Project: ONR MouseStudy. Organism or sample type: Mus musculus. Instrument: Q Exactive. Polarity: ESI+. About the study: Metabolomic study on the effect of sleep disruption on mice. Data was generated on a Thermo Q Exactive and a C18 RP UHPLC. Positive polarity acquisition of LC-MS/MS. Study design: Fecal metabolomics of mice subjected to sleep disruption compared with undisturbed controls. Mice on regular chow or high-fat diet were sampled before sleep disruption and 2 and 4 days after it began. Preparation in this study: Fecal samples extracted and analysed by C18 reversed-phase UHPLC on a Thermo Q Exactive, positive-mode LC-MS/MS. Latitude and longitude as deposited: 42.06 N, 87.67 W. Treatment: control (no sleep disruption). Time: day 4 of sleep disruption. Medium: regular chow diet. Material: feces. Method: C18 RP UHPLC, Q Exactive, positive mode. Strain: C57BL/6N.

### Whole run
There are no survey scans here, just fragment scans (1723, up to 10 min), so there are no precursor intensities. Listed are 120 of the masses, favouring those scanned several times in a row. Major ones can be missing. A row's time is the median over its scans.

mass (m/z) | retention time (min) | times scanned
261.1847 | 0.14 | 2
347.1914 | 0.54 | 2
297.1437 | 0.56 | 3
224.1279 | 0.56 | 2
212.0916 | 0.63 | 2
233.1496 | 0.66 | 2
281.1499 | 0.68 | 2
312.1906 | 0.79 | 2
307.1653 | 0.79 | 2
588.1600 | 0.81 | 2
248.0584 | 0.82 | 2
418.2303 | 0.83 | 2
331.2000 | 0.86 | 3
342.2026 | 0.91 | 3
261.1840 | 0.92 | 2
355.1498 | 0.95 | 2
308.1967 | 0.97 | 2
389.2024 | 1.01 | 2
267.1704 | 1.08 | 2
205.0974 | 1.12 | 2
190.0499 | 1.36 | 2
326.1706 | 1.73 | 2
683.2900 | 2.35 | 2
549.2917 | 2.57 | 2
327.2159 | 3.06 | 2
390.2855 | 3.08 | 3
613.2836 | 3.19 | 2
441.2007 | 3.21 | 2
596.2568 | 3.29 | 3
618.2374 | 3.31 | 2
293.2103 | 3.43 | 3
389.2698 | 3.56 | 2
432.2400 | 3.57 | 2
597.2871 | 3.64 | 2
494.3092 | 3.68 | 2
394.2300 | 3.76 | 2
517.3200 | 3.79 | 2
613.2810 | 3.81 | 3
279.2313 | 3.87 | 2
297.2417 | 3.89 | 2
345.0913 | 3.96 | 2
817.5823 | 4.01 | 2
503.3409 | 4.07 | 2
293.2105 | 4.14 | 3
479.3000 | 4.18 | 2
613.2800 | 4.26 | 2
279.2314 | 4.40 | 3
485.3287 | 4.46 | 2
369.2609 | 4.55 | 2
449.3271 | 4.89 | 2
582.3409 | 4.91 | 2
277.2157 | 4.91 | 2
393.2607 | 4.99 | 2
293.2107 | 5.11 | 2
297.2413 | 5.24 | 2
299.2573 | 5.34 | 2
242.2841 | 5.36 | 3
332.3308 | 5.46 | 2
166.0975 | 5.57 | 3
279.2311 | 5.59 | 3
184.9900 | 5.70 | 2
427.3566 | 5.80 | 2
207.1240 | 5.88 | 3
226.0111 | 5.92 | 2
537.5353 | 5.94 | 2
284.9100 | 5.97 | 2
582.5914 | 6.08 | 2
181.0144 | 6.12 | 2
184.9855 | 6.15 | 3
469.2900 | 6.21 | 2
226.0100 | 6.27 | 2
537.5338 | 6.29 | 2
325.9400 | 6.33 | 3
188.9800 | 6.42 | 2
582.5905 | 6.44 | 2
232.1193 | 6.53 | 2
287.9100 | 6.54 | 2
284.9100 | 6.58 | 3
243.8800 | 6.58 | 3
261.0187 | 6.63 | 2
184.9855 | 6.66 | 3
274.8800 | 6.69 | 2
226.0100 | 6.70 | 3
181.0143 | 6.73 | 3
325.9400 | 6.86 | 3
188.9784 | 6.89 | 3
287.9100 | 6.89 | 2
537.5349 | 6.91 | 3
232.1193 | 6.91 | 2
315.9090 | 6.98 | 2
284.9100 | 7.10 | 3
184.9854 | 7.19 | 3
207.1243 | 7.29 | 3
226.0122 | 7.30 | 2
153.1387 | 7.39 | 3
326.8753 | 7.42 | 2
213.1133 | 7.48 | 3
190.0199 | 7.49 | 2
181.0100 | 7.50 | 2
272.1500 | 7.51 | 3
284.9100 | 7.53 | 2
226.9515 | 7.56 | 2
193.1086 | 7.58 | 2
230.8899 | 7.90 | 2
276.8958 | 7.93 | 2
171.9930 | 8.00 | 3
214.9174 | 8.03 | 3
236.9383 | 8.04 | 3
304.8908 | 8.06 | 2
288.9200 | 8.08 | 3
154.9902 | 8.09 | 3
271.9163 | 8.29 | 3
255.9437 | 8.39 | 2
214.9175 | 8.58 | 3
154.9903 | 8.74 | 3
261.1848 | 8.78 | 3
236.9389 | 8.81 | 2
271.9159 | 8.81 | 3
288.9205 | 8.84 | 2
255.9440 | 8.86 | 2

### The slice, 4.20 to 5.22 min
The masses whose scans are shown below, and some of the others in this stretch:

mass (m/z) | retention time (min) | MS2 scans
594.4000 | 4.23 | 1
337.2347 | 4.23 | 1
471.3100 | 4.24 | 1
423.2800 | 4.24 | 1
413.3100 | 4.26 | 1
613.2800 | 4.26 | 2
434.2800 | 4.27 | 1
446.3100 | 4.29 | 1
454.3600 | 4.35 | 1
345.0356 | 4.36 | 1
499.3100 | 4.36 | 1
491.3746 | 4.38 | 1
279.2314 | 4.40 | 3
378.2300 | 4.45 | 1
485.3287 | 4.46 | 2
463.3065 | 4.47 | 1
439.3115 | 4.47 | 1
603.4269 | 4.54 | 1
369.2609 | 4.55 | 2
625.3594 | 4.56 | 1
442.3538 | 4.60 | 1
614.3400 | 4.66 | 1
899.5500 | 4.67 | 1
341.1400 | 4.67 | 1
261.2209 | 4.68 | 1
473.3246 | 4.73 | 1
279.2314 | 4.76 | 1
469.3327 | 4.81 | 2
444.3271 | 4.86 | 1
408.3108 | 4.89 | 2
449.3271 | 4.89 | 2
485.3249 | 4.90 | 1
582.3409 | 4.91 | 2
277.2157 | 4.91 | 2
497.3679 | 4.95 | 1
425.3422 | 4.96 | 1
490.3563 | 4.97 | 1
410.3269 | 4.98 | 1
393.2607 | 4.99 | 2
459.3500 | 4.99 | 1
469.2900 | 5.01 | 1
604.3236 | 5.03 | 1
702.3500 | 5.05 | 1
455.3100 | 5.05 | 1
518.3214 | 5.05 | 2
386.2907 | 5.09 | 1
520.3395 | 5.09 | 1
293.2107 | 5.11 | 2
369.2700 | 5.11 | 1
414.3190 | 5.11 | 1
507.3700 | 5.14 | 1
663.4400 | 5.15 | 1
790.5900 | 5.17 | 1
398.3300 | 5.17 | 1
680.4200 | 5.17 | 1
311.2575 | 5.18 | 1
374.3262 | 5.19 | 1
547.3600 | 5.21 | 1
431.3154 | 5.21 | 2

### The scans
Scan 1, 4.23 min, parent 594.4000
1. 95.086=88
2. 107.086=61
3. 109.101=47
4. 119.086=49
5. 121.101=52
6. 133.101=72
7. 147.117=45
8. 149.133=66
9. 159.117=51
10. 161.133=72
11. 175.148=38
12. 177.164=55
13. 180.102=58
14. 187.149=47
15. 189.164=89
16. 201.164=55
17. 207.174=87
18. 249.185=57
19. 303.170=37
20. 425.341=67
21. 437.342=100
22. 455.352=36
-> The ion is C33H56NO8+. A better scan would help confirm this. Estimated probability 0.93.
Peak assignments:
95.086 = C7H11+
107.086 = C8H11+
109.101 = C8H13+
119.086 = C9H11+
121.101 = C9H13+
133.101 = C10H13+
147.117 = C11H15+
149.133 = C11H17+
159.117 = C12H15+
161.133 = C12H17+
175.148 = C13H19+
177.164 = C13H21+
180.102 = C10H14NO2+
187.149 = C14H19+
189.164 = C14H21+
201.164 = C15H21+
207.174 = C14H23O+
249.185 = C16H25O2+
425.341 = C29H45O2+
437.342 = C30H45O2+
455.352 = C30H47O3+

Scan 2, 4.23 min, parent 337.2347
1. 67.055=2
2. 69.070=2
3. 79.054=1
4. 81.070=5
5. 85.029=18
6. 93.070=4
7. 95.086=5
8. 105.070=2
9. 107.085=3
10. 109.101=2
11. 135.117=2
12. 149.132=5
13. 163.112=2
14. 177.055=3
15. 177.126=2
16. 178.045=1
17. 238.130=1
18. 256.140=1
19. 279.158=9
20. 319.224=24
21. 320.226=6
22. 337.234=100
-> C18H34NaO4+; most likely C18H34O4 as [M+Na]+. No structure assigned. A better scan would help confirm this. Estimated probability 0.88.
Peak assignments:
67.055 = C5H7+
69.070 = C5H9+
79.054 = C6H7+
81.070 = C6H9+
85.029 = C4H5O2+
93.070 = C7H9+
95.086 = C7H11+
105.070 = C8H9+
107.085 = C8H11+
109.101 = C8H13+
135.117 = C10H15+
149.132 = C11H17+
163.112 = C11H15O+
279.158 = C14H24NaO4+ (loss of C4H10)
319.224 = C18H32NaO3+ (loss of H2O)
337.234 = precursor

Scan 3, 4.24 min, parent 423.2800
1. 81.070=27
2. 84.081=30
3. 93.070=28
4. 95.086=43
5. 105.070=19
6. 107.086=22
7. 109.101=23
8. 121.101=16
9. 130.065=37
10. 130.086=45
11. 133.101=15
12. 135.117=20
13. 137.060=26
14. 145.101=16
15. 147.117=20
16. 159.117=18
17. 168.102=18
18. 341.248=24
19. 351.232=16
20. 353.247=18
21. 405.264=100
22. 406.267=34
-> By mass alone: 159.117 C12H15+, 147.117 C11H15+, 145.101 C11H13+, 135.117 C10H15+, 133.101 C10H13+, 130.065 C9H8N+, 121.101 C9H13+, 109.101 C8H13+, 107.086 C8H11+, 105.070 C8H9+, 95.086 C7H11+, 93.070 C7H9+, 84.081 C5H10N+, 81.070 C6H9+. Possible markers: 130.065 (indole methylene), 84.081 (lysine or pipecolate immonium).

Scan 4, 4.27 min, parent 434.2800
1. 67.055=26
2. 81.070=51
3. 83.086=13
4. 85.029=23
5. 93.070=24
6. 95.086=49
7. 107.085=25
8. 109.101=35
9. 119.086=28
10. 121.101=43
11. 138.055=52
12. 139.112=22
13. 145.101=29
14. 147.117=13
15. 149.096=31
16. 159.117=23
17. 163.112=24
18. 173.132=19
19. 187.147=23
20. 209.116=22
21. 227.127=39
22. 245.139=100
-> By mass alone: 159.117 C12H15+, 147.117 C11H15+, 145.101 C11H13+, 121.101 C9H13+, 119.086 C9H11+, 109.101 C8H13+, 107.085 C8H11+, 95.086 C7H11+, 93.070 C7H9+, 85.029 C4H5O2+, 83.086 C6H11+, 81.070 C6H9+, 67.055 C5H7+.

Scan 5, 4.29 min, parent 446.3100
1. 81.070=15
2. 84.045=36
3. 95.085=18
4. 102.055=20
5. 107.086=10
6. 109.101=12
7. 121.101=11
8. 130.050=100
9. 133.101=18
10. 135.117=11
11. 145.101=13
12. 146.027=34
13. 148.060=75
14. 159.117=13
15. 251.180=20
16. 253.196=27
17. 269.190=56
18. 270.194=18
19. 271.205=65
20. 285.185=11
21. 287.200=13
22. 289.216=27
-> By mass alone: 159.117 C12H15+, 145.101 C11H13+, 135.117 C10H15+, 133.101 C10H13+, 130.050 C5H8NO3+, 121.101 C9H13+, 109.101 C8H13+, 107.086 C8H11+, 102.055 C4H8NO2+, 95.085 C7H11+, 84.045 C4H6NO+, 81.070 C6H9+. Possible markers: 84.045 (glutamate or glutamine fragment).

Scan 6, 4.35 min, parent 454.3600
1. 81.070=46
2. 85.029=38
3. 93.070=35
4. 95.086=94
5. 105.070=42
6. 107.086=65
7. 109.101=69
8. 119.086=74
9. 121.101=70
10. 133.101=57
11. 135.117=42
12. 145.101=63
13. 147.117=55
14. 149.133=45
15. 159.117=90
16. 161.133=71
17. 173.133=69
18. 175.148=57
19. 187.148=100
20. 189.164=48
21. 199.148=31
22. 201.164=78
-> By mass alone: 173.133 C13H17+, 161.133 C12H17+, 159.117 C12H15+, 149.133 C11H17+, 147.117 C11H15+, 145.101 C11H13+, 135.117 C10H15+, 133.101 C10H13+, 121.101 C9H13+, 119.086 C9H11+, 109.101 C8H13+, 107.086 C8H11+, 105.070 C8H9+, 95.086 C7H11+, 93.070 C7H9+, 85.029 C4H5O2+, 81.070 C6H9+.

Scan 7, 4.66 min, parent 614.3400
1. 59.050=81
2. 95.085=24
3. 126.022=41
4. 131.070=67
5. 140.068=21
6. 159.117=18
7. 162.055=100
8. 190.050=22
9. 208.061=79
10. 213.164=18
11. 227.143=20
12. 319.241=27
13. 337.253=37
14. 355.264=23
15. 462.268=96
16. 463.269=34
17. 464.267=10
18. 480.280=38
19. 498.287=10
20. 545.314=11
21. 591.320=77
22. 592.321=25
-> By mass alone: 159.117 C12H15+, 95.085 C7H11+, 59.050 C3H7O+.

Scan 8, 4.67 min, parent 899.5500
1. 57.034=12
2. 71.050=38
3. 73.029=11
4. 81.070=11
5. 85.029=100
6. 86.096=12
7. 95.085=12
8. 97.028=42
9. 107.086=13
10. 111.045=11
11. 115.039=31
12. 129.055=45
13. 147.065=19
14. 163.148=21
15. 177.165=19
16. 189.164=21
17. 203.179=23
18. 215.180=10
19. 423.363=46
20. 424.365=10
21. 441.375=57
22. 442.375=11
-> By mass alone: 163.148 C12H19+, 115.039 C5H7O3+, 107.086 C8H11+, 95.085 C7H11+, 86.096 C5H12N+, 85.029 C4H5O2+, 81.070 C6H9+, 73.029 C3H5O2+, 57.034 C3H5O+.

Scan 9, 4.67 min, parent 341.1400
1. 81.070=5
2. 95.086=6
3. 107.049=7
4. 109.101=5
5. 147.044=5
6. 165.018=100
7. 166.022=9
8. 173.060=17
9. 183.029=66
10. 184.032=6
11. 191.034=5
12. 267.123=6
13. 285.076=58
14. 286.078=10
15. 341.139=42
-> [M+H]+ of C20H20O5; probably 6-Prenylnaringenin, CC(C)=CCc1c(O)cc2c(c1O)C(=O)CC(c1ccc(O)cc1)O2 or a near isomer. Estimated probability 0.88. Likely class: Flavonoids.
Peak assignments:
81.070 = C6H9+
95.086 = C7H11+
107.049 = C7H7O+
109.101 = C8H13+
147.044 = C9H7O2+
165.018 = C8H5O4+
173.060 = C11H9O2+
183.029 = C8H7O5+
191.034 = C10H7O4+
285.076 = C16H13O5+ (loss of C4H8)
341.139 = precursor

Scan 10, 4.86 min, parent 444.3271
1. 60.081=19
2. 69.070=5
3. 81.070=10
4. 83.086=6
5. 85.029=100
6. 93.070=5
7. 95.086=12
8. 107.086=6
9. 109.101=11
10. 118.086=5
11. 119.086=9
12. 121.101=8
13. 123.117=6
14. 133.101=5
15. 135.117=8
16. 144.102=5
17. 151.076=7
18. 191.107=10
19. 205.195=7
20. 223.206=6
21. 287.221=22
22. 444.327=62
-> By mass alone: 135.117 C10H15+, 133.101 C10H13+, 123.117 C9H15+, 121.101 C9H13+, 119.086 C9H11+, 109.101 C8H13+, 107.086 C8H11+, 95.086 C7H11+, 85.029 C4H5O2+, 83.086 C6H11+, 81.070 C6H9+, 60.081 C3H10N+. Possible markers: 85.029 (the acylcarnitine marker).

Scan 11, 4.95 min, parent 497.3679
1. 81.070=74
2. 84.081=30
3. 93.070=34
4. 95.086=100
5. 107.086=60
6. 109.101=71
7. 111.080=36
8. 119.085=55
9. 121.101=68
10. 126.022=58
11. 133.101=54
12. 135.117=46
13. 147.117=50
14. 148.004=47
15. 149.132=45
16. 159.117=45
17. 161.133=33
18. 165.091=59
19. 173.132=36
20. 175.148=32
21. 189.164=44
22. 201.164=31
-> By mass alone: 173.132 C13H17+, 161.133 C12H17+, 159.117 C12H15+, 149.132 C11H17+, 147.117 C11H15+, 135.117 C10H15+, 133.101 C10H13+, 121.101 C9H13+, 119.085 C9H11+, 109.101 C8H13+, 107.086 C8H11+, 95.086 C7H11+, 93.070 C7H9+, 84.081 C5H10N+, 81.070 C6H9+. Possible markers: 84.081 (lysine or pipecolate immonium).

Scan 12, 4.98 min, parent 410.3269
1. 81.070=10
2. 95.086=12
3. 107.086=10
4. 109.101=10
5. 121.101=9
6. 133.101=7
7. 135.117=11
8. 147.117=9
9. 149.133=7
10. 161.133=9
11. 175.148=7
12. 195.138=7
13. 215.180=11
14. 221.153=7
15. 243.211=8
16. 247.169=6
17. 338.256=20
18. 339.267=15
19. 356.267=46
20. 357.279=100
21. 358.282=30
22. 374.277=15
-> [M+NH4]+ of C24H40O4; probably Deoxycholic acid, CC(CCC(=O)O)C1CCC2C3CCC4CC(O)CCC4(C)C3CC(O)C12C or a near isomer. Estimated probability 0.83.
Peak assignments:
81.070 = C6H9+
95.086 = C7H11+
107.086 = C8H11+
109.101 = C8H13+
121.101 = C9H13+
133.101 = C10H13+
135.117 = C10H15+
147.117 = C11H15+
149.133 = C11H17+
161.133 = C12H17+
175.148 = C13H19+
195.138 = C12H19O2+
215.180 = C16H23+
221.153 = C14H21O2+
339.267 = C24H35O+
357.279 = C24H37O2+ (loss of 2 H2O + NH3)
Ranked candidates for C24H40O4 [M+NH4]+:
Deoxycholic acid, CC(CCC(=O)O)C1CCC2C3CCC4CC(O)CCC4(C)C3CC(O)C12C, p=40%
Hyodeoxycholic acid, CC(CCC(=O)O)C1CCC2C3CC(O)C4CC(O)CCC4(C)C3CCC12C, p=8%
ChenoDeoxyCholic acid, CC(CCC(=O)O)C1CCC2C3C(O)CC4CC(O)CCC4(C)C3CCC12C, p=8%
CC(CCC(=O)O)C1CCC2C3CCC4CC(O)CCC4(C)C3C(O)CC12C, p=4%
11beta,12beta-Dihydroxy-5beta-cholan-24-oic Acid, CC(CCC(=O)O)C1CCC2C3CCC4CCCCC4(C)C3C(O)C(O)C12C, p=4%
other, p=36%

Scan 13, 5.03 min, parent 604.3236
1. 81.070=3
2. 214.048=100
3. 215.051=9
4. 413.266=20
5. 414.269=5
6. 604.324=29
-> Ion formula probably C34H47NNaO7+. Estimated probability 0.64.
Peak assignments:
214.048 = C10H9NNaO3+
604.324 = precursor
Ranked candidates for C34H47NO7 [M+Na]+:
CC(CCC(=O)O)C1CCC2C3C(O)CC4CC(OC(=O)CC5C(=O)Nc6ccccc65)CCC4(C)C3CC(O)C12C (in silico), p=23%
other, p=77%

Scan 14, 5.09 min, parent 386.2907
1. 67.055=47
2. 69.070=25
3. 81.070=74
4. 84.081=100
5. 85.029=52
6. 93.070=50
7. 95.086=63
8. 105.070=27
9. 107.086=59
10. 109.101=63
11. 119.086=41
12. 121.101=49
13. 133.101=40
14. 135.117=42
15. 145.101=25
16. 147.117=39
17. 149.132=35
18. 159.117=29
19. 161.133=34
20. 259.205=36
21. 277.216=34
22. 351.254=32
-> Ion formula probably C21H40NO5+. Estimated probability 0.70.
Peak assignments:
67.055 = C5H7+
69.070 = C5H9+
81.070 = C6H9+
85.029 = C4H5O2+
93.070 = C7H9+
95.086 = C7H11+
105.070 = C8H9+
107.086 = C8H11+
109.101 = C8H13+
119.086 = C9H11+
121.101 = C9H13+
133.101 = C10H13+
135.117 = C10H15+
145.101 = C11H13+
147.117 = C11H15+
149.132 = C11H17+
159.117 = C12H15+
161.133 = C12H17+
259.205 = C18H27O+
277.216 = C18H29O2+
351.254 = C21H35O4+ (loss of H2O + NH3)

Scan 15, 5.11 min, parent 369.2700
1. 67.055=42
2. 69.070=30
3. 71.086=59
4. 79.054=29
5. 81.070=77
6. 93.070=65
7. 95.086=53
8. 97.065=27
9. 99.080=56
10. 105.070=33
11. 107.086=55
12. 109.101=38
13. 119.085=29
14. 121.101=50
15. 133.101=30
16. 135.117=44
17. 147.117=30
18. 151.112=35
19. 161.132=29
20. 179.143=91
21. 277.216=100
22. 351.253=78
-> By mass alone: 161.132 C12H17+, 147.117 C11H15+, 135.117 C10H15+, 133.101 C10H13+, 121.101 C9H13+, 119.085 C9H11+, 109.101 C8H13+, 107.086 C8H11+, 105.070 C8H9+, 95.086 C7H11+, 93.070 C7H9+, 81.070 C6H9+, 79.054 C6H7+, 71.086 C5H11+, 69.070 C5H9+, 67.055 C5H7+.

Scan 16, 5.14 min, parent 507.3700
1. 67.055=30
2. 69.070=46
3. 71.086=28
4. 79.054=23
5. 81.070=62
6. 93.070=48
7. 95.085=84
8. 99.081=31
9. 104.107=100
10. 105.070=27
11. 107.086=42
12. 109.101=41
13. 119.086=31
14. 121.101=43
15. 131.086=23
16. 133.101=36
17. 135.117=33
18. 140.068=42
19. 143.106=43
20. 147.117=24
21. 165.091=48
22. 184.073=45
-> By mass alone: 147.117 C11H15+, 135.117 C10H15+, 133.101 C10H13+, 131.086 C10H11+, 121.101 C9H13+, 119.086 C9H11+, 109.101 C8H13+, 107.086 C8H11+, 105.070 C8H9+, 104.107 C5H14NO+, 95.085 C7H11+, 93.070 C7H9+, 81.070 C6H9+, 79.054 C6H7+, 71.086 C5H11+, 69.070 C5H9+, 67.055 C5H7+. Possible markers: 104.107 (choline).

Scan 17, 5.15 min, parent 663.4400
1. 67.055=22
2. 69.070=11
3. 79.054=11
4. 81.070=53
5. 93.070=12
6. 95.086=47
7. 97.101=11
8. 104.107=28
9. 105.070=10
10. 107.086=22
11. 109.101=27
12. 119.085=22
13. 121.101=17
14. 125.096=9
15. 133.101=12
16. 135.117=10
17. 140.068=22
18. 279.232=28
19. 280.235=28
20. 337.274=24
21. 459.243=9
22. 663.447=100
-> By mass alone: 135.117 C10H15+, 133.101 C10H13+, 121.101 C9H13+, 119.085 C9H11+, 109.101 C8H13+, 107.086 C8H11+, 105.070 C8H9+, 104.107 C5H14NO+, 97.101 C7H13+, 95.086 C7H11+, 93.070 C7H9+, 81.070 C6H9+, 79.054 C6H7+, 69.070 C5H9+, 67.055 C5H7+. Possible markers: 104.107 (choline).

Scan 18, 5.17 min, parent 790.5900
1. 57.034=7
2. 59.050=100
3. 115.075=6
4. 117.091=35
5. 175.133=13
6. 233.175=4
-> [M+NH4]+ of C39H80O14, probably CC(O)COC(C)COC(C)COC(C)COC(C)COC(C)COC(C)COC(C)COC(C)COC(C)COC(C)COC(C)COC(C)CO. Estimated probability 0.77.
Peak assignments:
57.034 = C3H5O+
59.050 = C3H7O+
115.075 = C6H11O2+
117.091 = C6H13O2+
175.133 = C9H19O3+
Ranked candidates for C39H80O14 [M+NH4]+:
CC(O)COC(C)COC(C)COC(C)COC(C)COC(C)COC(C)COC(C)COC(C)COC(C)COC(C)COC(C)COC(C)CO, p=77%
other, p=23%

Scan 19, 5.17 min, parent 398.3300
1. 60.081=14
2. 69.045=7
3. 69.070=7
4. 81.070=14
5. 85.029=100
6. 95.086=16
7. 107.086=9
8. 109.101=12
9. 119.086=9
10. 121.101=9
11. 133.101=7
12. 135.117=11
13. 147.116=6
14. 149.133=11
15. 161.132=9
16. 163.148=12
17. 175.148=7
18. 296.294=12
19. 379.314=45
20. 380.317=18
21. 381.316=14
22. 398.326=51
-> By mass alone: 163.148 C12H19+, 161.132 C12H17+, 149.133 C11H17+, 147.116 C11H15+, 135.117 C10H15+, 133.101 C10H13+, 121.101 C9H13+, 119.086 C9H11+, 109.101 C8H13+, 107.086 C8H11+, 95.086 C7H11+, 85.029 C4H5O2+, 81.070 C6H9+, 69.070 C5H9+, 69.045 C3H5N2+, 60.081 C3H10N+. Possible markers: 85.029 (the acylcarnitine marker).

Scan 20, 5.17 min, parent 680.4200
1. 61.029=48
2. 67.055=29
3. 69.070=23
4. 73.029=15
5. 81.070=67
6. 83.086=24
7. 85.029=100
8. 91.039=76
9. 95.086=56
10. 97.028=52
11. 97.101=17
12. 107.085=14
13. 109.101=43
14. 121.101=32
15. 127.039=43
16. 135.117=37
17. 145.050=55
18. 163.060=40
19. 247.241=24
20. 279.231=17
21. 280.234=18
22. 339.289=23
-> Ion formula probably C33H62NO13+.
Peak assignments:
61.029 = C2H5O2+
67.055 = C5H7+
69.070 = C5H9+
73.029 = C3H5O2+
81.070 = C6H9+
83.086 = C6H11+
85.029 = C4H5O2+
91.039 = C3H7O3+
95.086 = C7H11+
97.028 = C5H5O2+
97.101 = C7H13+
107.085 = C8H11+
109.101 = C8H13+
121.101 = C9H13+
127.039 = C6H7O3+
135.117 = C10H15+
145.050 = C6H9O4+
163.060 = C6H11O5+
247.241 = C18H31+
279.231 = C18H31O2+
339.289 = C21H39O3+

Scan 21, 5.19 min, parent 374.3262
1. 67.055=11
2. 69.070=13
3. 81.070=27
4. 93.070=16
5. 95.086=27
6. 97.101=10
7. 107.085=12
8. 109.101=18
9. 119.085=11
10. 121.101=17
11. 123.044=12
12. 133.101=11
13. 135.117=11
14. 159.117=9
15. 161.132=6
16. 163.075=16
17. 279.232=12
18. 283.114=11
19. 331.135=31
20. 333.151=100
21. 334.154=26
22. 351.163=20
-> By mass alone: 161.132 C12H17+, 159.117 C12H15+, 135.117 C10H15+, 133.101 C10H13+, 121.101 C9H13+, 119.085 C9H11+, 109.101 C8H13+, 107.085 C8H11+, 97.101 C7H13+, 95.086 C7H11+, 93.070 C7H9+, 81.070 C6H9+, 69.070 C5H9+, 67.055 C5H7+.

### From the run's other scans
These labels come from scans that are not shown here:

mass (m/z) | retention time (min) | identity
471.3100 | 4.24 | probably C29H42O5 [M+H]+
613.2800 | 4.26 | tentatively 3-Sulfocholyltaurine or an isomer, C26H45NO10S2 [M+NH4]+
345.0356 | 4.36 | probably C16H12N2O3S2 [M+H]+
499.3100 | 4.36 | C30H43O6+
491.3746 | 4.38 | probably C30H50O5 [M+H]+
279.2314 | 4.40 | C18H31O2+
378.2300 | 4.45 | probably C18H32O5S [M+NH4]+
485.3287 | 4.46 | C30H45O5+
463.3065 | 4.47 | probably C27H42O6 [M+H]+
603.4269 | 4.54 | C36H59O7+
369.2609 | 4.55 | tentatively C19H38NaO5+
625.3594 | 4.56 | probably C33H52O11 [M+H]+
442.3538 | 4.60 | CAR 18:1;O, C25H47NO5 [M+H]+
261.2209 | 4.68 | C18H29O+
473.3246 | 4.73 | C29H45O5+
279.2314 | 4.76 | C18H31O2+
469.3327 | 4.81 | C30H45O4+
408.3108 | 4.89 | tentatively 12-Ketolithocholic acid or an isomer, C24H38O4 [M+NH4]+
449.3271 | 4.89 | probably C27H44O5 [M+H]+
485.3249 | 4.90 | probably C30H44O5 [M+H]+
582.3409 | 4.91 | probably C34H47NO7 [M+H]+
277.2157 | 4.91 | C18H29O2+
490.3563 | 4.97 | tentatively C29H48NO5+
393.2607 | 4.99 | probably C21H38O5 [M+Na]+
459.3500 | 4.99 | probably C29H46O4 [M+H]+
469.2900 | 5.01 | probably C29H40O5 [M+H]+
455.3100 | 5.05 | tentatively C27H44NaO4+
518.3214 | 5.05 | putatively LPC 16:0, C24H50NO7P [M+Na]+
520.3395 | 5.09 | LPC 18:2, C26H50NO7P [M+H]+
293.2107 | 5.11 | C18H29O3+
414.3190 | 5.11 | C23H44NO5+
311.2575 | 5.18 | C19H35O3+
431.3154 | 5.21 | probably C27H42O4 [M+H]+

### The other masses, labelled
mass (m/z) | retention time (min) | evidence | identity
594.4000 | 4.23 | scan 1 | probably C33H56NO8+
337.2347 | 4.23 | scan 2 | probably C18H34O4 [M+Na]+
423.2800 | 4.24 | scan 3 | unassigned
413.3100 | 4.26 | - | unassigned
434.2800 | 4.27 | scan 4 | unassigned
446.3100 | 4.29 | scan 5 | unassigned
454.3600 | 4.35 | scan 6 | unassigned
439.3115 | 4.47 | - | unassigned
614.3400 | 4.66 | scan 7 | unassigned
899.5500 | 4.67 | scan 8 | unassigned
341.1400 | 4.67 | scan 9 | likely 6-Prenylnaringenin or an isomer, C20H20O5 [M+H]+
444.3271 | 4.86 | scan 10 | unassigned
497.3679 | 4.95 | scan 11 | unassigned
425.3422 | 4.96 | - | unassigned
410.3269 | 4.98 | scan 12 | likely Deoxycholic acid or an isomer, C24H40O4 [M+NH4]+
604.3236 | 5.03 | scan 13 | tentatively C34H47NNaO7+
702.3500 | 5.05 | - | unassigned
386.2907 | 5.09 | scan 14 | tentatively C21H40NO5+
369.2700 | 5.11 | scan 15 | unassigned
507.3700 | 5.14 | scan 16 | unassigned
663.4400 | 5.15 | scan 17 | unassigned
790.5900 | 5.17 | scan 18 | likely CC(O)COC(C)COC(C)COC(C)COC(C)COC(C)COC(C)COC(C)COC(C)COC(C)COC(C)COC(C)COC(C)CO, C39H80O14 [M+NH4]+, usually a lab contaminant
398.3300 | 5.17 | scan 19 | unassigned
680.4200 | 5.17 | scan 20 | tentatively C33H62NO13+
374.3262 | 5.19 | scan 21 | unassigned
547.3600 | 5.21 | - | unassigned